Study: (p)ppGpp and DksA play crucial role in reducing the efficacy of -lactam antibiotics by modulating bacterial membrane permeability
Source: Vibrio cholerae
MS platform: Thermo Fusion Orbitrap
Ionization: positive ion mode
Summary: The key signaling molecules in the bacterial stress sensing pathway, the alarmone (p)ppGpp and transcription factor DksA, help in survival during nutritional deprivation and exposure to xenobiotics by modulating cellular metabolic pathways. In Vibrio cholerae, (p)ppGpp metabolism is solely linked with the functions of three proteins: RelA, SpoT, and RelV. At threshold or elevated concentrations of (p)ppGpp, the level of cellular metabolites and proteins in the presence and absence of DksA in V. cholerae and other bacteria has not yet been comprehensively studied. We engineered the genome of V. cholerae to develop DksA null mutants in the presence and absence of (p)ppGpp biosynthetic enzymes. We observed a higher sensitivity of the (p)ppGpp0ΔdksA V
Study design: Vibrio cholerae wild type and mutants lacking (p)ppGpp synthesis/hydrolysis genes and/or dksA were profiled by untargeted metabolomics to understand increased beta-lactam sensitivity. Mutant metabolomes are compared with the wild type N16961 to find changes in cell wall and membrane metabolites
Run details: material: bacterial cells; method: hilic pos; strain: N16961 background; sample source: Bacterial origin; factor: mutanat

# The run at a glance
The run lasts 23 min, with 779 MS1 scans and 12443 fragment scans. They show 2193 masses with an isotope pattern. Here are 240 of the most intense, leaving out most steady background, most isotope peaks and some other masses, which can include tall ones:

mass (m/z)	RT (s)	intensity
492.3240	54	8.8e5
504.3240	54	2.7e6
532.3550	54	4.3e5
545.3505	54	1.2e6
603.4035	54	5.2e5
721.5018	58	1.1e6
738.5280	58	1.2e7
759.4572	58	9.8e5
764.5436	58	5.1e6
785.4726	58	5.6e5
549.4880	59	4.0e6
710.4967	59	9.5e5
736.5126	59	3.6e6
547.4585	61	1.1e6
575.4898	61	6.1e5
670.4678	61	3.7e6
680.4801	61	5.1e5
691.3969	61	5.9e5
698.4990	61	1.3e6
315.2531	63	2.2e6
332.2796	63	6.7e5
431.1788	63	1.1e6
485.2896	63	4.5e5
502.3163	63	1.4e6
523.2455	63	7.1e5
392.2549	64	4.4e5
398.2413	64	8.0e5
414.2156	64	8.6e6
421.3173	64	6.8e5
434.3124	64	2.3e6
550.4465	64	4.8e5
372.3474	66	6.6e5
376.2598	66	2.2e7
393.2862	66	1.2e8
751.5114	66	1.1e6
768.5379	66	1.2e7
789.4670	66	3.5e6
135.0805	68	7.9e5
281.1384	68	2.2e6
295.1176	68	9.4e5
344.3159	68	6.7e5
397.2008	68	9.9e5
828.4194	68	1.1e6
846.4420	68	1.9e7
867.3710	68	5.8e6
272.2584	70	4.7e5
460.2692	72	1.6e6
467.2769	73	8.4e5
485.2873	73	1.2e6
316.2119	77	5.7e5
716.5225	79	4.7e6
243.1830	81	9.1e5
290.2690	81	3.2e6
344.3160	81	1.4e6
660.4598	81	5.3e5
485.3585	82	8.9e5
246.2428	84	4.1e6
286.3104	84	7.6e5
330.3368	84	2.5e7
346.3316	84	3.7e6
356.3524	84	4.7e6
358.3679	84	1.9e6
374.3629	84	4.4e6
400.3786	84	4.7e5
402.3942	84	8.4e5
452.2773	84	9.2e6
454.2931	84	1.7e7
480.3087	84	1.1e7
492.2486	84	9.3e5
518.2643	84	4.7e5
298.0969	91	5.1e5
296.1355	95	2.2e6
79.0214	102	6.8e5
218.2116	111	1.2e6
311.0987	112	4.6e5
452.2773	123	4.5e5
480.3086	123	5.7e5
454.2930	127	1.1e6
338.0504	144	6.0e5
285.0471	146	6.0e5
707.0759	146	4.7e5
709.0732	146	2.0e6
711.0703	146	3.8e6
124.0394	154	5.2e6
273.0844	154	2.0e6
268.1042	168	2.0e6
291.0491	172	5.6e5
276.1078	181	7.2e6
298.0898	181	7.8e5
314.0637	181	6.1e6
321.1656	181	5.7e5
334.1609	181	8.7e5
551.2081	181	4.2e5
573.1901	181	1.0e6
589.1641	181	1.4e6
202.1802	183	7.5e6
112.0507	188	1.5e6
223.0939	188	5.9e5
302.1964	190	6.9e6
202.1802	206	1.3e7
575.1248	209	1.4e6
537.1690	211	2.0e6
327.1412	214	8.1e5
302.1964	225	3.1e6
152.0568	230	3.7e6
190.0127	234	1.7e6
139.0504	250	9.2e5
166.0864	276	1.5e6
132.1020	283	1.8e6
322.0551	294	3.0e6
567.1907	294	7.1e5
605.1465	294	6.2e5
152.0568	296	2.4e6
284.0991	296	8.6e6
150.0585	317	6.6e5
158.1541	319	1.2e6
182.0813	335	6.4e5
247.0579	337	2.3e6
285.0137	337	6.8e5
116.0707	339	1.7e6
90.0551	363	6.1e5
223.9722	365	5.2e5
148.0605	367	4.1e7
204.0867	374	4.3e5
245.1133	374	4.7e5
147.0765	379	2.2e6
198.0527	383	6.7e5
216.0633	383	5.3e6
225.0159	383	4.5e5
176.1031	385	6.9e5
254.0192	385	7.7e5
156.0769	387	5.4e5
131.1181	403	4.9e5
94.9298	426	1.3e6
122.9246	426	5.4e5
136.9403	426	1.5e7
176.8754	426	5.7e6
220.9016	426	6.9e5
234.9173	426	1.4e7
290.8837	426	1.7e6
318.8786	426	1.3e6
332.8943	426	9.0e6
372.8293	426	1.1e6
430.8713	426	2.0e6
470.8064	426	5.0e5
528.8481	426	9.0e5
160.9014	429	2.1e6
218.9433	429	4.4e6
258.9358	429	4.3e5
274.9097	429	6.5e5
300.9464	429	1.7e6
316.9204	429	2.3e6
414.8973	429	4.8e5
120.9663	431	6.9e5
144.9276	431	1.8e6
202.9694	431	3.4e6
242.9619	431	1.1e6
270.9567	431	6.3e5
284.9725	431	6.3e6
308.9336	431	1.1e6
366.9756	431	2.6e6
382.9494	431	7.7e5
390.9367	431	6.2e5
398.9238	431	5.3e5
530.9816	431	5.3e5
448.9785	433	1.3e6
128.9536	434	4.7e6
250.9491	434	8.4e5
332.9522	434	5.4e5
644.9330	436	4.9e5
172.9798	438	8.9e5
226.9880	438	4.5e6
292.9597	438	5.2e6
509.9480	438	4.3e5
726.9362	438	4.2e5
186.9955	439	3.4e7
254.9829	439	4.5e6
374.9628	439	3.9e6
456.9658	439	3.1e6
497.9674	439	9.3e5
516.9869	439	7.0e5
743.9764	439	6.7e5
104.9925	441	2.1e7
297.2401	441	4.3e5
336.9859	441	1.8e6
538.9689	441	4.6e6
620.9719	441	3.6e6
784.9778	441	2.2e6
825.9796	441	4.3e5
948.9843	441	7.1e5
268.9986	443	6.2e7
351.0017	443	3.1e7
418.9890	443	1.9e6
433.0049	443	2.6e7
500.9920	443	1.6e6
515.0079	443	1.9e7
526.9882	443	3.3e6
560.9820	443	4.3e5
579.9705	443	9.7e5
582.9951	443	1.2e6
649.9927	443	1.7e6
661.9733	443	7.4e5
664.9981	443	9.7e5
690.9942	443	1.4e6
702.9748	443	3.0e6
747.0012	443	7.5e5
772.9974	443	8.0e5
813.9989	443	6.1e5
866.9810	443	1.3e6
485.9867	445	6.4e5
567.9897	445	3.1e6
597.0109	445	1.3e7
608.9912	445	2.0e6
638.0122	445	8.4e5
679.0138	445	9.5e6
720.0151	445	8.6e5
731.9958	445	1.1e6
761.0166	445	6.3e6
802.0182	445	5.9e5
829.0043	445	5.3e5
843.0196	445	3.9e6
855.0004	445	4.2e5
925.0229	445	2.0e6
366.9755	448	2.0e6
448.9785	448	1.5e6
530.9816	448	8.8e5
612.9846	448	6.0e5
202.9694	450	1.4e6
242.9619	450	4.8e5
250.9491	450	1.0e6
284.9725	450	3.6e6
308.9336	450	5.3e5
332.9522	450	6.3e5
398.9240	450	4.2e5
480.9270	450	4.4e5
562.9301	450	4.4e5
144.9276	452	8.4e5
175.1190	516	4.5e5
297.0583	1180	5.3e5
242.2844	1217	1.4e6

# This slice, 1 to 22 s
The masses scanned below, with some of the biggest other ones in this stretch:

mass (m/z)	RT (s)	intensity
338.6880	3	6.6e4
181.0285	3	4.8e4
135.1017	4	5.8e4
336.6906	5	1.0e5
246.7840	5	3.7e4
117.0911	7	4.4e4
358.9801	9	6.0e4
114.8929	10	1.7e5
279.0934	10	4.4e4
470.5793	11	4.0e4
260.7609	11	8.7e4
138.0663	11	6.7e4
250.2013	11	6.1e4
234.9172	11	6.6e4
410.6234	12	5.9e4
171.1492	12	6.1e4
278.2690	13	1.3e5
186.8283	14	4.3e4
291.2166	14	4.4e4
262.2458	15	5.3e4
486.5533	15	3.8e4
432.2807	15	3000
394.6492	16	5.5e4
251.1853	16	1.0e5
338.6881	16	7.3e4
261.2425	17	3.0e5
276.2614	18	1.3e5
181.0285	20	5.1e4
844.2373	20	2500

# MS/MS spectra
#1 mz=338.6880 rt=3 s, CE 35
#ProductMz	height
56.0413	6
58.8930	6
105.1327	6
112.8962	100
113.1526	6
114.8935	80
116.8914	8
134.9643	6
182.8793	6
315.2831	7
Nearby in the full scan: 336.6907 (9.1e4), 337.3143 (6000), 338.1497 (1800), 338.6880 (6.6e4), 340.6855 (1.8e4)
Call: Reads as inorganic or metal-containing ion. This scan alone may not settle the call. Estimated probability 0.78.

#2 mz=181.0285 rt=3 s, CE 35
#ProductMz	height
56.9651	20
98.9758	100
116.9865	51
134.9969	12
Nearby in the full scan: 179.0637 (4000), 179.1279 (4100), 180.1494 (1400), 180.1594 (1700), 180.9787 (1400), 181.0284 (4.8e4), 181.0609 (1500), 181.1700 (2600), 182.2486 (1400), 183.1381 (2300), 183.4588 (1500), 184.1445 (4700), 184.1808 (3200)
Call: Reads as inorganic or metal-containing ion. Estimated probability 0.80.

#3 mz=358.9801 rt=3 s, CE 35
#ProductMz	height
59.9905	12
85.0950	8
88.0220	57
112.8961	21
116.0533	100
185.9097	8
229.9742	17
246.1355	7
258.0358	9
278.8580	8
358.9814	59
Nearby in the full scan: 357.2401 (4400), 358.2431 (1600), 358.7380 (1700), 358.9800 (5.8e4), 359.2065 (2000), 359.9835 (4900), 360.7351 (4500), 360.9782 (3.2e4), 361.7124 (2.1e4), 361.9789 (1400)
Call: Probably not a sample metabolite as such: aluminium adduct ion, AlC15H8O7S+. Estimated probability 0.62.

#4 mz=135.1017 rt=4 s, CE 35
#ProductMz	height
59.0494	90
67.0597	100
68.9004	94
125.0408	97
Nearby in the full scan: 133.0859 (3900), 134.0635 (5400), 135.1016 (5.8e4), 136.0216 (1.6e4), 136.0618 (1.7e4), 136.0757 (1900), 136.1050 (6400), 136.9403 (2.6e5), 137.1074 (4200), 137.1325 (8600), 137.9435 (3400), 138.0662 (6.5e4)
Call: Likely formula C6H14O3 ([M+H]+, ion C6H15O3+). Much of the strong signal is not assigned to this ion.

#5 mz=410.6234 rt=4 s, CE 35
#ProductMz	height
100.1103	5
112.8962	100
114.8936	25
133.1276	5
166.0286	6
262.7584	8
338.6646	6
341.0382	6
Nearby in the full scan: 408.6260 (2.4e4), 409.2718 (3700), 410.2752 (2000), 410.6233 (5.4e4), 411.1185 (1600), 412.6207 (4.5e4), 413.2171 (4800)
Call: Reads as inorganic or metal-containing ion. This scan alone may not settle the call. Estimated probability 0.78.

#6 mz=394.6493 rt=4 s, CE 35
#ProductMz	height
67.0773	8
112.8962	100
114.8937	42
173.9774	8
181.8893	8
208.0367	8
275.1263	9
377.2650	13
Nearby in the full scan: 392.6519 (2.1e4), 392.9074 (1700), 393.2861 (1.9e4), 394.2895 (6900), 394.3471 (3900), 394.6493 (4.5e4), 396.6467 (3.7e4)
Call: Reads as inorganic or metal-containing ion. This scan alone may not settle the call. Estimated probability 0.78.

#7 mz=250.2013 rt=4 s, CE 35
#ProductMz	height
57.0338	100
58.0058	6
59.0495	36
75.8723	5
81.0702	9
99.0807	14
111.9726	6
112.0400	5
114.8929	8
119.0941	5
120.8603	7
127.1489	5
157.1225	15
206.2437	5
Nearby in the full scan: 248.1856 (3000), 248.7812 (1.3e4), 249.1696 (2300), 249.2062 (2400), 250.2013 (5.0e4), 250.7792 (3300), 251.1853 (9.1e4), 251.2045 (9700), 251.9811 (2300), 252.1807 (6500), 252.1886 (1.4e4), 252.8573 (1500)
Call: Best ion formula, uncertain: C12H28NO4+. Estimated probability 0.67.
Chance of each structure for C12H24O4 [M+NH4]+:
C=CCOCC(C)OCC(C)OCC(C)O (0.30)
2-[2-(2-prop-2-enoxypropoxy)propoxy]propan-1-ol, C=CCOC(C)COC(C)COC(C)CO (0.05)
not listed (0.65)
Peak assignments:
57.0338 C3H5O+
59.0495 C3H7O+ loss of C9H21NO3
81.0702 C6H9+
99.0807 C6H11O+
127.1489 C9H19+ loss of C3H9NO4
157.1225 C9H17O2+

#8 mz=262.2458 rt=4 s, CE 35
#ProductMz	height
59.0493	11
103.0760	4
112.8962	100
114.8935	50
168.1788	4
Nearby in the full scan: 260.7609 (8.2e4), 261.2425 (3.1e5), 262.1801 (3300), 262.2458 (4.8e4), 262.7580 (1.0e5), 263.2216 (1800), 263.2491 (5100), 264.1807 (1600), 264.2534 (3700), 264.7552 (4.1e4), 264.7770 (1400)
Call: Composition C15H33O3+; not identified further. What was isolated is the M+1 isotope of that ion. The spectrum may be mixed.

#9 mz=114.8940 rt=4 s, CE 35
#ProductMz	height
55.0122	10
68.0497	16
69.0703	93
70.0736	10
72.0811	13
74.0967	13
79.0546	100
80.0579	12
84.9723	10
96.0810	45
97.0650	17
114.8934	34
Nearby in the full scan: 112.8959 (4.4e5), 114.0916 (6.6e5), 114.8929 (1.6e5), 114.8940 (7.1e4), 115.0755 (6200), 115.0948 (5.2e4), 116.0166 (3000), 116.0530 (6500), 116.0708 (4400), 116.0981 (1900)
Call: No annotation.

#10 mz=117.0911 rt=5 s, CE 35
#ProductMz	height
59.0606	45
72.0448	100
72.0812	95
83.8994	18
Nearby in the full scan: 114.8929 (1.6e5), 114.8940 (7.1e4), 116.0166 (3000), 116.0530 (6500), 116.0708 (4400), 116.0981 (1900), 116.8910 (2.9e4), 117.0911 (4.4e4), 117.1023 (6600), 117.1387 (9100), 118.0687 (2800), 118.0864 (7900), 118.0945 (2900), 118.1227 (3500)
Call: Best ion formula, uncertain: C6H13O2+. Possibly formed in the source. Much of the strong signal is not assigned to this ion. The spectrum may be mixed.

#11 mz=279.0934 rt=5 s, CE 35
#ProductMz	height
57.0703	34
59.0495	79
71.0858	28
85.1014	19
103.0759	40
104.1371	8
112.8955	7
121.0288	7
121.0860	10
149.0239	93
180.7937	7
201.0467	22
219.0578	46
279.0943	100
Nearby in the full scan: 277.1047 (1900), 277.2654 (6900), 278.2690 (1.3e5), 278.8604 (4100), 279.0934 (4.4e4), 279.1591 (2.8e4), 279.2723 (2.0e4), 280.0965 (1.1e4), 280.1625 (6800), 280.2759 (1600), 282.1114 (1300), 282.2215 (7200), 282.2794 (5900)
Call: Best ion formula, uncertain: C18H16OP+. The spectrum may be mixed.

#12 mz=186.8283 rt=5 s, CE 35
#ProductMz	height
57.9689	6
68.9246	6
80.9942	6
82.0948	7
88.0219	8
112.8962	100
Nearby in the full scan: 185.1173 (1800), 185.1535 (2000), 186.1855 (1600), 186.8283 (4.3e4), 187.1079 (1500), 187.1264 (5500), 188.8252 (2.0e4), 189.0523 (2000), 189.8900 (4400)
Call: Reads as inorganic or metal-containing ion. This scan alone may not settle the call. Estimated probability 0.78.

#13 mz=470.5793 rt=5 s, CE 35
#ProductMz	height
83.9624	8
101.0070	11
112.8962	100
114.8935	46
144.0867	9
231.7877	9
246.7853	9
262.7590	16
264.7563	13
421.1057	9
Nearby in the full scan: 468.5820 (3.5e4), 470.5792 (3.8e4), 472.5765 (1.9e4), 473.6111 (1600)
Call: Reads as inorganic or metal-containing ion. Estimated probability 0.80.

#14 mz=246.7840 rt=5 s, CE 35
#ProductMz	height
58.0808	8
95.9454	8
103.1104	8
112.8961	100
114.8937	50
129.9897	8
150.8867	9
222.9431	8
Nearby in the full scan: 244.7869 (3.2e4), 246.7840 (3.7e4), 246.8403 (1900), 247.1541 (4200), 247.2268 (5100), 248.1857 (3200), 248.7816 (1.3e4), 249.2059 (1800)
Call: Reads as inorganic or metal-containing ion. This scan alone may not settle the call. Estimated probability 0.78.

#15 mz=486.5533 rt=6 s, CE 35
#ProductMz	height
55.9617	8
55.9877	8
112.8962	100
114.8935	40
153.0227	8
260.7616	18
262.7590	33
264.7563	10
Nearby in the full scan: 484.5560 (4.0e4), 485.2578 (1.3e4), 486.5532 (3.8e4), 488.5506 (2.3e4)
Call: Reads as inorganic or metal-containing ion. Estimated probability 0.80.

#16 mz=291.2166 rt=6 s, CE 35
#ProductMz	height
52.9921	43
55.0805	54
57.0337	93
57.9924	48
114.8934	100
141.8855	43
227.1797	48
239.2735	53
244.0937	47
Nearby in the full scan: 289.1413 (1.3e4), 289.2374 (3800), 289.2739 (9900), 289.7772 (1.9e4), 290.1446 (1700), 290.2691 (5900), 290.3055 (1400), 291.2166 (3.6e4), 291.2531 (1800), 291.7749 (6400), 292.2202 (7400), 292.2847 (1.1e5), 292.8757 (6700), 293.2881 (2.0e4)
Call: Composition C15H31O5+; not identified further. This scan alone may not settle the call. Much of the strong signal is not assigned to this ion.

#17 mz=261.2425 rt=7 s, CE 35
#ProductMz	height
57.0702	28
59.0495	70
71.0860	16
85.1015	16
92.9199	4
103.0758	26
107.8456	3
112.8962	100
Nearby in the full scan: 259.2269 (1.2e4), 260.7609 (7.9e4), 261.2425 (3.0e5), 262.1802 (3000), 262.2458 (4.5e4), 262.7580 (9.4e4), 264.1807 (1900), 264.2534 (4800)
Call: Likely formula C15H32O3 ([M+H]+, ion C15H33O3+). Estimated probability 0.96. Likely class: Organooxygen compounds.
Chance of each structure for C15H32O3 [M+H]+:
1-[2-(2-methoxyethoxy)ethoxy]decane, CCCCCCCCCCOCCOCCOC (0.45)
not listed (0.55)
Peak assignments:
57.0702 C4H9+
59.0495 C3H7O+
71.0860 C5H11+ loss of C10H22O3
85.1015 C6H13+ loss of C9H20O3
103.0758 C5H11O2+ loss of C10H22O

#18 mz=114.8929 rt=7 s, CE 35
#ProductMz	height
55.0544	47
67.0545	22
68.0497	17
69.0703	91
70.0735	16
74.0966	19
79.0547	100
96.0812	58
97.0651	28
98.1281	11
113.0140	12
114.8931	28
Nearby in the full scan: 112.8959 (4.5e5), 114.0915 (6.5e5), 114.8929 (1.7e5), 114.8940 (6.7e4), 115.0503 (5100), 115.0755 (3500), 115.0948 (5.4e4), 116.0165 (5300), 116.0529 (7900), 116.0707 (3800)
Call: No annotation.

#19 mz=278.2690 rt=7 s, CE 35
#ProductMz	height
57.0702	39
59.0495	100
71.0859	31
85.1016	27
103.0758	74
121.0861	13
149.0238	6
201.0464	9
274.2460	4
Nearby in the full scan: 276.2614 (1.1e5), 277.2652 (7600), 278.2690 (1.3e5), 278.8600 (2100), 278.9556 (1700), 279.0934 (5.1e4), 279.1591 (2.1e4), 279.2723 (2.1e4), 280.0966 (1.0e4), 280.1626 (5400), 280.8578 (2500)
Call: [M+NH4]+ of C15H32O3; a weak lead is 1-[2-(2-methoxyethoxy)ethoxy]decane, CCCCCCCCCCOCCOCCOC or something close to it. Estimated probability 0.52.
Peak assignments:
57.0702 C4H9+
59.0495 C3H7O+
71.0859 C5H11+
85.1016 C6H13+
103.0758 C5H11O2+
121.0861 C5H13O3+ loss of C10H23N

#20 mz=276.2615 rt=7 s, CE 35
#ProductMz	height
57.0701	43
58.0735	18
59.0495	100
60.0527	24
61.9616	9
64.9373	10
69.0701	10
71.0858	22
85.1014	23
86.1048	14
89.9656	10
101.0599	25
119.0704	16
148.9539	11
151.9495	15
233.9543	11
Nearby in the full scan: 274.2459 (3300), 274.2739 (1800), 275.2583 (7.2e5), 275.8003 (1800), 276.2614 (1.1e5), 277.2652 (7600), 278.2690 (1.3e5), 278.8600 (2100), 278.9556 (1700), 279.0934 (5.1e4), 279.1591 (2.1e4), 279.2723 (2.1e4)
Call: Likely formula C16H34O3 ([M+H]+, ion C16H35O3+). What was isolated is the M+1 isotope of that ion. Estimated probability 0.92.

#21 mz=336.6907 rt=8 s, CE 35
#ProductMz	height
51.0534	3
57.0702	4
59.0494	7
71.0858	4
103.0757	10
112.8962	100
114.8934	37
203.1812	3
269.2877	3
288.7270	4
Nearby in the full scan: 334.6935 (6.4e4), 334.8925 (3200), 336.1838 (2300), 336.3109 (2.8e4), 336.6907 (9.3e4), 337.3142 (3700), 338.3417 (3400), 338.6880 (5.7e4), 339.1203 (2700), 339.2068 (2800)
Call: Reads as inorganic or metal-containing ion. Estimated probability 0.80.

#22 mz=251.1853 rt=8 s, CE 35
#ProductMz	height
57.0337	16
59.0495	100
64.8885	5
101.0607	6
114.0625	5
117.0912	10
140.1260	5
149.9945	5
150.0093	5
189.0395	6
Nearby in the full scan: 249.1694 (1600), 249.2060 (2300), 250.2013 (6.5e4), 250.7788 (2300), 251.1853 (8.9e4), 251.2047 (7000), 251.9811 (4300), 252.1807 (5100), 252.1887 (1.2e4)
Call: [M+H]+ of C12H26O5; a weak lead is Tetrapropylene glycol, CC(O)COC(C)COC(C)COC(C)CO or something close to it. Estimated probability 0.51.
Chance of each structure for C12H26O5 [M+H]+:
Tetrapropylene glycol, CC(O)COC(C)COC(C)COC(C)CO (0.32)
CC(O)COCC(C)OC(C)COCC(C)O (0.07)
1-[2-[2-(2-hydroxypropoxy)propoxy]propoxy]propan-2-ol, CC(O)COCC(C)OCC(C)OCC(C)O (0.06)
3-[3-[3-(3-hydroxypropoxy)propoxy]propoxy]propan-1-ol, OCCCOCCCOCCCOCCCO (0.04)
not listed (0.51)
Peak assignments:
57.0337 C3H5O+
59.0495 C3H7O+ loss of C9H20O4
101.0607 C5H9O2+
117.0912 C6H13O2+ loss of C6H14O3

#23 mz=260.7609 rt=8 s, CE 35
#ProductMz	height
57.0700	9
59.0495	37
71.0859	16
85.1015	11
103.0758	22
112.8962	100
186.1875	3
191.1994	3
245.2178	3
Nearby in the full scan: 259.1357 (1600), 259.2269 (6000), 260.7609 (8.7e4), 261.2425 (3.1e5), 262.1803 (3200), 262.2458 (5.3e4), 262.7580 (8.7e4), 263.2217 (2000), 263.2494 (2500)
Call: Unknown. The spectrum may be mixed.

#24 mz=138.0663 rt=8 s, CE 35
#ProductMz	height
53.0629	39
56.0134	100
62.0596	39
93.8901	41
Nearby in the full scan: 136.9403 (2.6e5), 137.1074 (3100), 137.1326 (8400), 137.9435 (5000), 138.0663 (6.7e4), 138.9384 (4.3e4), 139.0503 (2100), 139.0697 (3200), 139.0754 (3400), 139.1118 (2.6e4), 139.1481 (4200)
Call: Composition C6H8N3O+; not identified further.

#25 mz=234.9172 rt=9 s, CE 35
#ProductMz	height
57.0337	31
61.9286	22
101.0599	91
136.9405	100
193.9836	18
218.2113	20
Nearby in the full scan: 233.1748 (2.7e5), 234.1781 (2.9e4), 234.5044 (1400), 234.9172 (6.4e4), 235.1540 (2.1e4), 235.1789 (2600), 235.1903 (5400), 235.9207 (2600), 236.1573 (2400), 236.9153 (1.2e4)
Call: Mass differences fit H3PO4 to 136.9405.

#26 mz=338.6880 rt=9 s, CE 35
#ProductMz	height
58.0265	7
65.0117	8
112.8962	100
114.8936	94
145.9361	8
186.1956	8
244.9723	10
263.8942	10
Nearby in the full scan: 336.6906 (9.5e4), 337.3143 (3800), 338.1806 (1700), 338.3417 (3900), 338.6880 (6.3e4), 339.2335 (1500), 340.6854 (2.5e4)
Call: Reads as inorganic or metal-containing ion. Estimated probability 0.65.

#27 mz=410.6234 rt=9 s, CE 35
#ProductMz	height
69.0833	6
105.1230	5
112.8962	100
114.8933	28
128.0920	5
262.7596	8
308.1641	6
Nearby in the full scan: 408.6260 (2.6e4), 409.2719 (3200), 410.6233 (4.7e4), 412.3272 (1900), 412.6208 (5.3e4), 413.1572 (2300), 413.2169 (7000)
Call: Reads as inorganic or metal-containing ion. This scan alone may not settle the call. Estimated probability 0.78.

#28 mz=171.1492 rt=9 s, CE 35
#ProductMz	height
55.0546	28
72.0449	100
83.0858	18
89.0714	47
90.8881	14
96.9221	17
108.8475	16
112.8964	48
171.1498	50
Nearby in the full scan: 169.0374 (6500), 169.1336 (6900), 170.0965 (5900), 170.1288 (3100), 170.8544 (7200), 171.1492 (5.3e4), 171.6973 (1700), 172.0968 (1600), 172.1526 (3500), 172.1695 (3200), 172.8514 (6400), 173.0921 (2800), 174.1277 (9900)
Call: [M+H]+ of C9H18N2O; best candidate, uncertain: 3-Cyclohexyl-1,1-dimethylurea, CN(C)C(=O)NC1CCCCC1. Estimated probability 0.59.
Chance of each structure for C9H18N2O [M+H]+:
3-Cyclohexyl-1,1-dimethylurea, CN(C)C(=O)NC1CCCCC1 (0.59)
N,N,4,4,6-pentamethyl-5,6-dihydro-1,3-oxazin-2-amine, CC1CC(C)(C)N=C(N(C)C)O1 (0.05)
not listed (0.36)
Peak assignments:
55.0546 C4H7+ loss of C5H12N2O
72.0449 C3H6NO+ loss of C6H13N
83.0858 C6H11+ loss of C3H8N2O
89.0714 C3H9N2O+ loss of C6H10
171.1498 C9H19N2O+ (precursor)

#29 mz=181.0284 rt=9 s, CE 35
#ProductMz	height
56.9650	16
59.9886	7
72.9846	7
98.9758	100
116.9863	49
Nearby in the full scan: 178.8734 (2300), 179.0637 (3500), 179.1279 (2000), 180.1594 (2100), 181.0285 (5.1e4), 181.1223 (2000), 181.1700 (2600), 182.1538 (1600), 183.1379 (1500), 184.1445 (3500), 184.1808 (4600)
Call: Reads as inorganic or metal-containing ion. Estimated probability 0.80.

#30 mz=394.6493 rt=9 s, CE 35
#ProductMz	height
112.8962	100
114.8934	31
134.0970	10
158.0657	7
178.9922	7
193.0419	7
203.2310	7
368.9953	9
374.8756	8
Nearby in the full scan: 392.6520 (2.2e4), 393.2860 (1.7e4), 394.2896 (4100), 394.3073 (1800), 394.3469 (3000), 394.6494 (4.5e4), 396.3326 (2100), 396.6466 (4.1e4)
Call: Reads as inorganic or metal-containing ion. This scan alone may not settle the call. Estimated probability 0.78.

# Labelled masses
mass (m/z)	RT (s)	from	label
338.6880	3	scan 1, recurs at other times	probably an inorganic or metal-containing ion (perhaps background, or a peak's tail)
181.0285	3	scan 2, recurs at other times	probably an inorganic or metal-containing ion (perhaps background, or a peak's tail)
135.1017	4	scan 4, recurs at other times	probably C6H14O3 [M+H]+ (the spectrum may be mixed) (perhaps background, or a peak's tail)
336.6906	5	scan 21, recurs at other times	probably an inorganic or metal-containing ion (perhaps background, or a peak's tail)
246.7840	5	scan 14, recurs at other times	probably an inorganic or metal-containing ion (perhaps background, or a peak's tail)
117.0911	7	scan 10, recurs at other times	tentatively C6H13O2+ (the spectrum may be mixed) (perhaps background, or a peak's tail)
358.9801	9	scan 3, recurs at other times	probably an aluminium adduct ion (perhaps background, or a peak's tail)
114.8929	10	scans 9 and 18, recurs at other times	unknown (perhaps background, or a peak's tail)
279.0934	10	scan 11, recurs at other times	tentatively C18H16OP+ (the spectrum may be mixed) (perhaps background, or a peak's tail)
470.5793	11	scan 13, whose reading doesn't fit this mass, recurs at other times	unknown (perhaps background, or a peak's tail)
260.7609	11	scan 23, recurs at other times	unknown (perhaps background, or a peak's tail)
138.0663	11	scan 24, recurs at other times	probably C6H8N3O+ (perhaps background, or a peak's tail)
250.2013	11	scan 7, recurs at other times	tentatively C12H28NO4+ (perhaps background, or a peak's tail)
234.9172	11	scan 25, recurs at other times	unknown (perhaps background, or a peak's tail)
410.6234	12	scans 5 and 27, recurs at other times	probably an inorganic or metal-containing ion (perhaps background, or a peak's tail)
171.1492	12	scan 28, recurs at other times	tentatively 3-Cyclohexyl-1,1-dimethylurea, C9H18N2O [M+H]+ (perhaps background, or a peak's tail)
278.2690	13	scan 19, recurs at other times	tentatively 1-[2-(2-methoxyethoxy)ethoxy]decane or an isomer, C15H32O3 [M+NH4]+, usually a lab contaminant (perhaps background, or a peak's tail)
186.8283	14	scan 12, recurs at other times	probably an inorganic or metal-containing ion (perhaps background, or a peak's tail)
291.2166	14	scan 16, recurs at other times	probably C15H31O5+ (the spectrum may be mixed) (perhaps background, or a peak's tail)
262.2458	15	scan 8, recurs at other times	perhaps an isotope peak of C15H33O3+ (perhaps background, or a peak's tail)
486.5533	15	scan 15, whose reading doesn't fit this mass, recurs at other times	unknown (perhaps background, or a peak's tail)
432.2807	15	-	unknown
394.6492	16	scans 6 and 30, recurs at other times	probably an inorganic or metal-containing ion (perhaps background, or a peak's tail)
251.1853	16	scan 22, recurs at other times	tentatively Tetrapropylene glycol or an isomer, C12H26O5 [M+H]+, usually a lab contaminant (perhaps background, or a peak's tail)
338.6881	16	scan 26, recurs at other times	probably an inorganic or metal-containing ion (perhaps background, or a peak's tail)
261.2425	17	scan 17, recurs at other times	probably C15H32O3 [M+H]+ (perhaps background, or a peak's tail)
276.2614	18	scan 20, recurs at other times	perhaps an isotope peak of C16H35O3+ (perhaps background, or a peak's tail)
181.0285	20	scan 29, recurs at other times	probably an inorganic or metal-containing ion (perhaps background, or a peak's tail)
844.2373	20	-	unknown